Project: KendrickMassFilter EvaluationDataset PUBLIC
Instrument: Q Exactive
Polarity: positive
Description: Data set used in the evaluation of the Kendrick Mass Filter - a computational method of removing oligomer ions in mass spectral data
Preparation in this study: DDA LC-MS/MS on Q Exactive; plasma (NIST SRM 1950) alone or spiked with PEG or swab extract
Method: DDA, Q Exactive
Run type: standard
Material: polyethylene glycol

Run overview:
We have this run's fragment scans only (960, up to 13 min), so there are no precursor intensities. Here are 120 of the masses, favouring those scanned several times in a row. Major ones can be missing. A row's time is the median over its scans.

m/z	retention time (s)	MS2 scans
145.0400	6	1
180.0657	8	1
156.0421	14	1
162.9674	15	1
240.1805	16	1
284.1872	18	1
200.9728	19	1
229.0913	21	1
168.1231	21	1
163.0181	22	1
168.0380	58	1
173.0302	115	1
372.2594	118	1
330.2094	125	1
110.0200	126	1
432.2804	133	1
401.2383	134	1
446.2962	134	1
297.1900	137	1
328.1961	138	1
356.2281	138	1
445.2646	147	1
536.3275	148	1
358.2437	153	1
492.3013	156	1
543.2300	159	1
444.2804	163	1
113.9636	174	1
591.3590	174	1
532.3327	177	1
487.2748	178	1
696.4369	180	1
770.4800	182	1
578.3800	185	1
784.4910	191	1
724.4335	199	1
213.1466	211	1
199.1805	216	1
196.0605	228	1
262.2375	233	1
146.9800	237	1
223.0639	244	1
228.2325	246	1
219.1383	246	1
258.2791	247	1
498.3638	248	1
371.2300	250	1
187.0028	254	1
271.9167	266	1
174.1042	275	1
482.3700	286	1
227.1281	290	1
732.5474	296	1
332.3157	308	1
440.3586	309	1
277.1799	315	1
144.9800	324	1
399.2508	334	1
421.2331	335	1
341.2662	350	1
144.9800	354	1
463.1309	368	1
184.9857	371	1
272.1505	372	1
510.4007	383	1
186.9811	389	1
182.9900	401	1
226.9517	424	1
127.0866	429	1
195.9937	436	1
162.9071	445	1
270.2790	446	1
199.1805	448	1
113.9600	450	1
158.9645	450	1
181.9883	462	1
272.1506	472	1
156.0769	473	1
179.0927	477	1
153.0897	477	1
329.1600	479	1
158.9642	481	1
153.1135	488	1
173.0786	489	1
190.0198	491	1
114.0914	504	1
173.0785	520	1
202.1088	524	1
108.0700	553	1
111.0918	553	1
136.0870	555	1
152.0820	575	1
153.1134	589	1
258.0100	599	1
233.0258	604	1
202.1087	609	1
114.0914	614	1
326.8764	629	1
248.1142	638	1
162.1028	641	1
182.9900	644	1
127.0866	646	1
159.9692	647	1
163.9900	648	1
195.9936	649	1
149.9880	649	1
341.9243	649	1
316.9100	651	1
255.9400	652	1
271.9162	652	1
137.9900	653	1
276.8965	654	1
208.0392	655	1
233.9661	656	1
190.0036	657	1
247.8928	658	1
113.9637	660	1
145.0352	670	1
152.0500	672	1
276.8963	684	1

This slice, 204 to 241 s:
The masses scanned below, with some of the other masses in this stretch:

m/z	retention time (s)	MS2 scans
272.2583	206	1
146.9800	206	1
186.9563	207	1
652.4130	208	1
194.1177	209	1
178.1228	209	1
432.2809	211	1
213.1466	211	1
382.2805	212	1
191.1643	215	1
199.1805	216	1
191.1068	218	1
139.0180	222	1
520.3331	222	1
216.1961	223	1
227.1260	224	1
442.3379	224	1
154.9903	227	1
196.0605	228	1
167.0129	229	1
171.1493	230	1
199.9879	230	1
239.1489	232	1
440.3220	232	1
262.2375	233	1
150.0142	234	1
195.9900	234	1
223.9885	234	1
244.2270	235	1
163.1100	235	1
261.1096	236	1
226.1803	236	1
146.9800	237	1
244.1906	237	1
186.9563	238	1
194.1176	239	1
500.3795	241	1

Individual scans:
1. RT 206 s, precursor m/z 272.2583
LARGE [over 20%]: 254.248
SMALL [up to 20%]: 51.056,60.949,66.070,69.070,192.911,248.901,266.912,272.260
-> C16H34NO2+; most likely C16H33NO2 as [M+H]+. No structure assigned. Estimated probability 0.85.
Fragment ions: 69.070 C5H9+; 254.248 C16H32NO+ loss of H2O; 272.260 precursor

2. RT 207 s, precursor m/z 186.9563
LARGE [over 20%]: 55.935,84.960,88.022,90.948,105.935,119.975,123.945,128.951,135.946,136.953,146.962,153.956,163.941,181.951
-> Likely inorganic or metal-containing ion. Estimated probability 0.80.

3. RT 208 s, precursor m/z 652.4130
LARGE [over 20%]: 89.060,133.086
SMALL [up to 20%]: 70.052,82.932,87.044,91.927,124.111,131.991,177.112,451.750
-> [M+NH4]+ of C28H58O15; probably HO-PEG14-OH, OCCOCCOCCOCCOCCOCCOCCOCCOCCOCCOCCOCCOCCOCCO or a near isomer. Estimated probability 0.80. Likely class: Organooxygen compounds.
Fragment ions: 87.044 C4H7O2+; 89.060 C4H9O2+; 133.086 C6H13O3+; 177.112 C8H17O4+
Structure candidates for C28H58O15 [M+NH4]+, most likely first: HO-PEG14-OH, OCCOCCOCCOCCOCCOCCOCCOCCOCCOCCOCCOCCOCCOCCO 42%; other 58%

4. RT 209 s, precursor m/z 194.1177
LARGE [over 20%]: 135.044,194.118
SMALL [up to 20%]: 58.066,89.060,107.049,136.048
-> C11H16NO2+; most likely C11H16NO2 as [M]+. No structure assigned. Estimated probability 0.87.
Fragment ions: 58.066 C3H8N+ loss of C8H8O2; 107.049 C7H7O+ loss of C4H9NO; 135.044 C8H7O2+ loss of C3H9N; 194.118 precursor
Structure candidates for C11H16NO2 [M]+, most likely first: (4-carboxyphenyl)methyl-trimethylazanium, C[N+](C)(C)Cc1ccc(C(=O)O)cc1 52%; (3-carboxyphenyl)methyl-trimethylazanium, C[N+](C)(C)Cc1cccc(C(=O)O)c1 6%; other 42%

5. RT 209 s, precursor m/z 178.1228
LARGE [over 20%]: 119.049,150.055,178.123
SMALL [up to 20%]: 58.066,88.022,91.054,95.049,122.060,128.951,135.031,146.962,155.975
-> C11H16NO+; most likely C11H15NO as [M+H]+. No structure assigned.

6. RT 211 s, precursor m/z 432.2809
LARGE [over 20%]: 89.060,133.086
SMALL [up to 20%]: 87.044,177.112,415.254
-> Tentatively Nonaethylene glycol, OCCOCCOCCOCCOCCOCCOCCOCCOCCO (C18H38O10, [M+NH4]+). Estimated probability 0.50. Likely class: Organooxygen compounds.
Fragment ions: 87.044 C4H7O2+; 89.060 C4H9O2+; 133.086 C6H13O3+; 177.112 C8H17O4+; 415.254 C18H39O10+ loss of NH3
Structure candidates for C18H38O10 [M+NH4]+, most likely first: Nonaethylene glycol, OCCOCCOCCOCCOCCOCCOCCOCCOCCO 50%; other 50%

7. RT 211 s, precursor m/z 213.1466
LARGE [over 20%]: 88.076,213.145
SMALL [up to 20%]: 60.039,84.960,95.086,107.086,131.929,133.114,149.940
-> Ion formula C10H22NaO3+; adduct and structure open. This ion alone may not settle the call.

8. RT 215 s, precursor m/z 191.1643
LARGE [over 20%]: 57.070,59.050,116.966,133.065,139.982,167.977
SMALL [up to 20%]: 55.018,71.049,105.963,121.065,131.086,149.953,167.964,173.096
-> C10H23O3+; most likely C10H22O3 as [M+H]+. No structure assigned. Much of the strong signal is not assigned to this ion.

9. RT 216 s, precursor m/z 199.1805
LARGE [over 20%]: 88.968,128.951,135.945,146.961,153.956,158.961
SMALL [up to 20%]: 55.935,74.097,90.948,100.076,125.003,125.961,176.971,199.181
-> Tentative composition C11H23N2O+. This spectrum alone may not be enough to confirm it. Much of the strong signal is not assigned to this ion.

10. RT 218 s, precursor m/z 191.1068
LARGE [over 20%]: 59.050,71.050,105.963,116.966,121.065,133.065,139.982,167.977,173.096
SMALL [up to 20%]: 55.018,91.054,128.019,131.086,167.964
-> Tentative composition C12H15O2+. Much of the strong signal is not assigned to this ion.

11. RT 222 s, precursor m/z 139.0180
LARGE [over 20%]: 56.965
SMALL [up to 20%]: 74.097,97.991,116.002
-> Likely inorganic or metal-containing ion. Estimated probability 0.80.

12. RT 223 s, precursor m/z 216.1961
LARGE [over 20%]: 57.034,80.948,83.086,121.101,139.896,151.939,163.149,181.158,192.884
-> Tentatively gamma-Dodecalactone, CCCCCCCCC1CCC(=O)O1 (C12H22O2, [M+NH4]+). Estimated probability 0.61. Likely class: Lactones.
Fragment ions: 57.034 C3H5O+ loss of C9H21NO; 83.086 C6H11+ loss of C6H15NO2; 121.101 C9H13+; 163.149 C12H19+ loss of 2 H2O + NH3; 181.158 C12H21O+ loss of H2O + NH3
Structure candidates for C12H22O2 [M+NH4]+, most likely first: gamma-Dodecalactone, CCCCCCCCC1CCC(=O)O1 61%; other 39%

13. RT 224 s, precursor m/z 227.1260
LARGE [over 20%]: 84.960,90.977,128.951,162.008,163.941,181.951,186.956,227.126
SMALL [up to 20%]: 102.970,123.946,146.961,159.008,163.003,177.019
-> Likely inorganic or metal-containing ion. Estimated probability 0.80.

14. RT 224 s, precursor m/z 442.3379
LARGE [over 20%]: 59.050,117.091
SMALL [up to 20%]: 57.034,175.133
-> [M+NH4]+ of C21H44O8, probably PPG (7), CC(O)COC(C)COC(C)COC(C)COC(C)COC(C)COC(C)CO. Estimated probability 0.85. Likely class: Organooxygen compounds.
Fragment ions: 57.034 C3H5O+; 59.050 C3H7O+; 117.091 C6H13O2+; 175.133 C9H19O3+
Structure candidates for C21H44O8 [M+NH4]+, most likely first: PPG (7), CC(O)COC(C)COC(C)COC(C)COC(C)COC(C)COC(C)CO 85%; CC(O)COCC(C)OCC(C)OCC(C)OCC(C)OCC(C)OCC(C)O 3%; other 12%

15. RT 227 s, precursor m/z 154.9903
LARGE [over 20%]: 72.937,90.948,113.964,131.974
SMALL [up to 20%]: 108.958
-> Likely inorganic or metal-containing ion. Estimated probability 0.80.

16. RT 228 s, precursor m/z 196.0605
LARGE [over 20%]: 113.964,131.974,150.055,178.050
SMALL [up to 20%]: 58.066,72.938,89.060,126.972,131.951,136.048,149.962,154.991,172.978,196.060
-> Tentative composition C9H10NO4+. This spectrum alone may not be enough to confirm it. Much of the strong signal is not assigned to this ion.

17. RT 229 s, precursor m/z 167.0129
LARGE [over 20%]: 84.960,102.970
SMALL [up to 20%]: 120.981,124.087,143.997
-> Reads as calcium adduct ion (CaC5H7N2O2+). Estimated probability 0.89.

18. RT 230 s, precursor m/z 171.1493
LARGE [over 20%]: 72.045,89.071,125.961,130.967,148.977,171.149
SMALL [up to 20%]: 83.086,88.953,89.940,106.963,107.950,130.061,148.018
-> Tentative composition C9H19N2O+. Much of the strong signal is not assigned to this ion.

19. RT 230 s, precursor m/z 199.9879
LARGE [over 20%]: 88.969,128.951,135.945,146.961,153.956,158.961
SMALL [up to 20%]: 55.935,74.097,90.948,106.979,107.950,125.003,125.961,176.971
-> Likely inorganic or metal-containing ion. Estimated probability 0.80.

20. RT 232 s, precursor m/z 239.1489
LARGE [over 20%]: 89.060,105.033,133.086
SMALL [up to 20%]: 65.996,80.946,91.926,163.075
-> [M+H]+ of C10H22O6, probably pentaethylene glycol, OCCOCCOCCOCCOCCO. Estimated probability 0.81. Likely class: Organooxygen compounds.
Fragment ions: 89.060 C4H9O2+ (piece *CCOCCO); 105.033 C7H5O+; 133.086 C6H13O3+ (piece *CCOCCOCCO)
Structure candidates for C10H22O6 [M+H]+, most likely first: pentaethylene glycol, OCCOCCOCCOCCOCCO 81%; other 19%

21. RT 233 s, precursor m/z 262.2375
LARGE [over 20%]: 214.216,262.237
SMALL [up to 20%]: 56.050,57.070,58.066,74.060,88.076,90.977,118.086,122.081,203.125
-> [M+H]+ of C14H31NO3; a weak lead is N,N-bis(2-hydroxyethyl)decan-1-amine oxide, CCCCCCCCCC[N+]([O-])(CCO)CCO or something close to it. Estimated probability 0.63.
Fragment ions: 56.050 C3H6N+; 57.070 C4H9+; 58.066 C3H8N+; 74.060 C3H8NO+ loss of C11H24O2; 88.076 C4H10NO+ loss of C10H22O2; 118.086 C5H12NO2+ loss of C9H20O; 122.081 C4H12NO3+ loss of C10H20; 214.216 C13H28NO+ loss of CH4O2; 262.237 precursor

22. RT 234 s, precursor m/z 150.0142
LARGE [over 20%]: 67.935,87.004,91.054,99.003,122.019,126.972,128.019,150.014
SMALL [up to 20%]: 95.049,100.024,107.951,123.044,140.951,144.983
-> Precursor loses CO to 122.019.

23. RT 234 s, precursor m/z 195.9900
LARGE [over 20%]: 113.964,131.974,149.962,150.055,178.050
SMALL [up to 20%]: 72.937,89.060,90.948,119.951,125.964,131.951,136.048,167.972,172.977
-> Likely inorganic or metal-containing ion. Estimated probability 0.80.

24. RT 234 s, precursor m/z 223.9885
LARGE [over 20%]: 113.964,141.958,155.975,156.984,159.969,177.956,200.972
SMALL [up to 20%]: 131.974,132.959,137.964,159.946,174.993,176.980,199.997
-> Likely inorganic or metal-containing ion. Estimated probability 0.80.

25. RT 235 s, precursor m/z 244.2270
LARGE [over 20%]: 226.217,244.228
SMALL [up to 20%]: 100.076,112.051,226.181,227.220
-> C14H30NO2+; most likely C14H29NO2 as [M+H]+. No structure assigned. Estimated probability 0.83.
Fragment ions: 100.076 C5H10NO+ loss of C9H20O; 226.217 C14H28NO+ loss of H2O; 244.228 precursor

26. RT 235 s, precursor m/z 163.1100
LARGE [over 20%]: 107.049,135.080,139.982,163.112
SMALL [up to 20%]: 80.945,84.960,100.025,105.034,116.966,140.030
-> C11H15O+; most likely C11H14O as [M+H]+. No structure assigned. Estimated probability 0.88.
Fragment ions: 105.034 C7H5O+ loss of C4H10; 107.049 C7H7O+ loss of C4H8; 135.080 C9H11O+ loss of C2H4; 163.112 precursor

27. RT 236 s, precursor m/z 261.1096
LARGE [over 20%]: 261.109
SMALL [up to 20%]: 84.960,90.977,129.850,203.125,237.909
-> Ion formula C13H18NaO4+; adduct and structure open. This ion alone may not settle the call.

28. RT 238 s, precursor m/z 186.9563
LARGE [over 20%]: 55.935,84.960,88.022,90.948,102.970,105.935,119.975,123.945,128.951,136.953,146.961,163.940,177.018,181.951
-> Likely inorganic or metal-containing ion. Estimated probability 0.80.

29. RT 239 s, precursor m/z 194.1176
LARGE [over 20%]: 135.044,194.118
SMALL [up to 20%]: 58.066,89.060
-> C11H16NO2+; most likely C11H16NO2 as [M]+. No structure assigned. Estimated probability 0.88.
Fragment ions: 58.066 C3H8N+ loss of C8H8O2; 135.044 C8H7O2+ loss of C3H9N; 194.118 precursor
Structure candidates for C11H16NO2 [M]+, most likely first: (4-carboxyphenyl)methyl-trimethylazanium, C[N+](C)(C)Cc1ccc(C(=O)O)cc1 53%; (3-carboxyphenyl)methyl-trimethylazanium, C[N+](C)(C)Cc1cccc(C(=O)O)c1 6%; other 41%

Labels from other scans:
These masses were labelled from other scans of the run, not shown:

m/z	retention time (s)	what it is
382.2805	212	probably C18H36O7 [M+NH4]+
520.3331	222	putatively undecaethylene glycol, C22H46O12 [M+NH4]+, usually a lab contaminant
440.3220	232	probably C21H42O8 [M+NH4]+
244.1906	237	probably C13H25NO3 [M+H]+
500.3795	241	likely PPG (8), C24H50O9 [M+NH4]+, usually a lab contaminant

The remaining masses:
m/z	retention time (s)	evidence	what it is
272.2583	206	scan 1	probably C16H33NO2 [M+H]+
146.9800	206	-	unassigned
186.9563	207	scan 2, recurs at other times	probably an inorganic or metal-containing ion (perhaps background, or a peak's tail)
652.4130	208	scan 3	likely HO-PEG14-OH or an isomer, C28H58O15 [M+NH4]+, usually a lab contaminant
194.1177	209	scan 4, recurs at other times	probably C11H16NO2 [M]+ (perhaps background, or a peak's tail)
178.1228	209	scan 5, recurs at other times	probably C11H15NO [M+H]+ (perhaps background, or a peak's tail)
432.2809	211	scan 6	tentatively Nonaethylene glycol, C18H38O10 [M+NH4]+, usually a lab contaminant
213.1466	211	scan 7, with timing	probably [M+Na]+ of the molecule that gives 191.1643 (C10H22O3)
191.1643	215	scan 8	probably C10H22O3 [M+H]+ (the spectrum may be mixed)
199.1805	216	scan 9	tentatively C11H23N2O+ (the spectrum may be mixed)
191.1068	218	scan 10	tentatively C12H15O2+ (the spectrum may be mixed)
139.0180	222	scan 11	probably an inorganic or metal-containing ion
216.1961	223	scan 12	tentatively gamma-Dodecalactone, C12H22O2 [M+NH4]+
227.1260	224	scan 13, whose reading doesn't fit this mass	unassigned
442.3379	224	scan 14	likely PPG (7), C21H44O8 [M+NH4]+, usually a lab contaminant
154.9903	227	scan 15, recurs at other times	probably an inorganic or metal-containing ion (perhaps background, or a peak's tail)
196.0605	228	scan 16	tentatively C9H10NO4+ (the spectrum may be mixed)
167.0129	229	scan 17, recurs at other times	probably a calcium adduct ion (perhaps background, or a peak's tail)
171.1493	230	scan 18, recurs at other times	tentatively C9H19N2O+ (the spectrum may be mixed) (perhaps background, or a peak's tail)
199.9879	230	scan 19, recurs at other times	probably an inorganic or metal-containing ion (perhaps background, or a peak's tail)
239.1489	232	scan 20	likely pentaethylene glycol, C10H22O6 [M+H]+, usually a lab contaminant
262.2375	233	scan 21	tentatively N,N-bis(2-hydroxyethyl)decan-1-amine oxide or an isomer, C14H31NO3 [M+H]+, usually a lab contaminant
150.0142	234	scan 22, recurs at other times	unassigned (perhaps background, or a peak's tail)
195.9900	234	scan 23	probably an inorganic or metal-containing ion
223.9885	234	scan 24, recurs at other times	probably an inorganic or metal-containing ion (perhaps background, or a peak's tail)
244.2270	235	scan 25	probably C14H29NO2 [M+H]+
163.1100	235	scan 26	probably C11H14O [M+H]+
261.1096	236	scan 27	probably C13H18NaO4+
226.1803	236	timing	probably [M+H-H2O]+ of the molecule that gives 244.1906 (C13H25NO3)
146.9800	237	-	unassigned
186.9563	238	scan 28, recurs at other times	probably an inorganic or metal-containing ion (perhaps background, or a peak's tail)
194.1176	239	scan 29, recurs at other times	probably C11H16NO2 [M]+ (perhaps background, or a peak's tail)

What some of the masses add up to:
- At 215 s, 2 masses probably come from one molecule, C10H22O3: 191.1643 [M+H]+ and 213.1466 [M+Na]+.
- At 237 s, 2 masses probably come from one molecule, C13H25NO3: 244.1906 [M+H]+ and 226.1803 [M+H-H2O]+.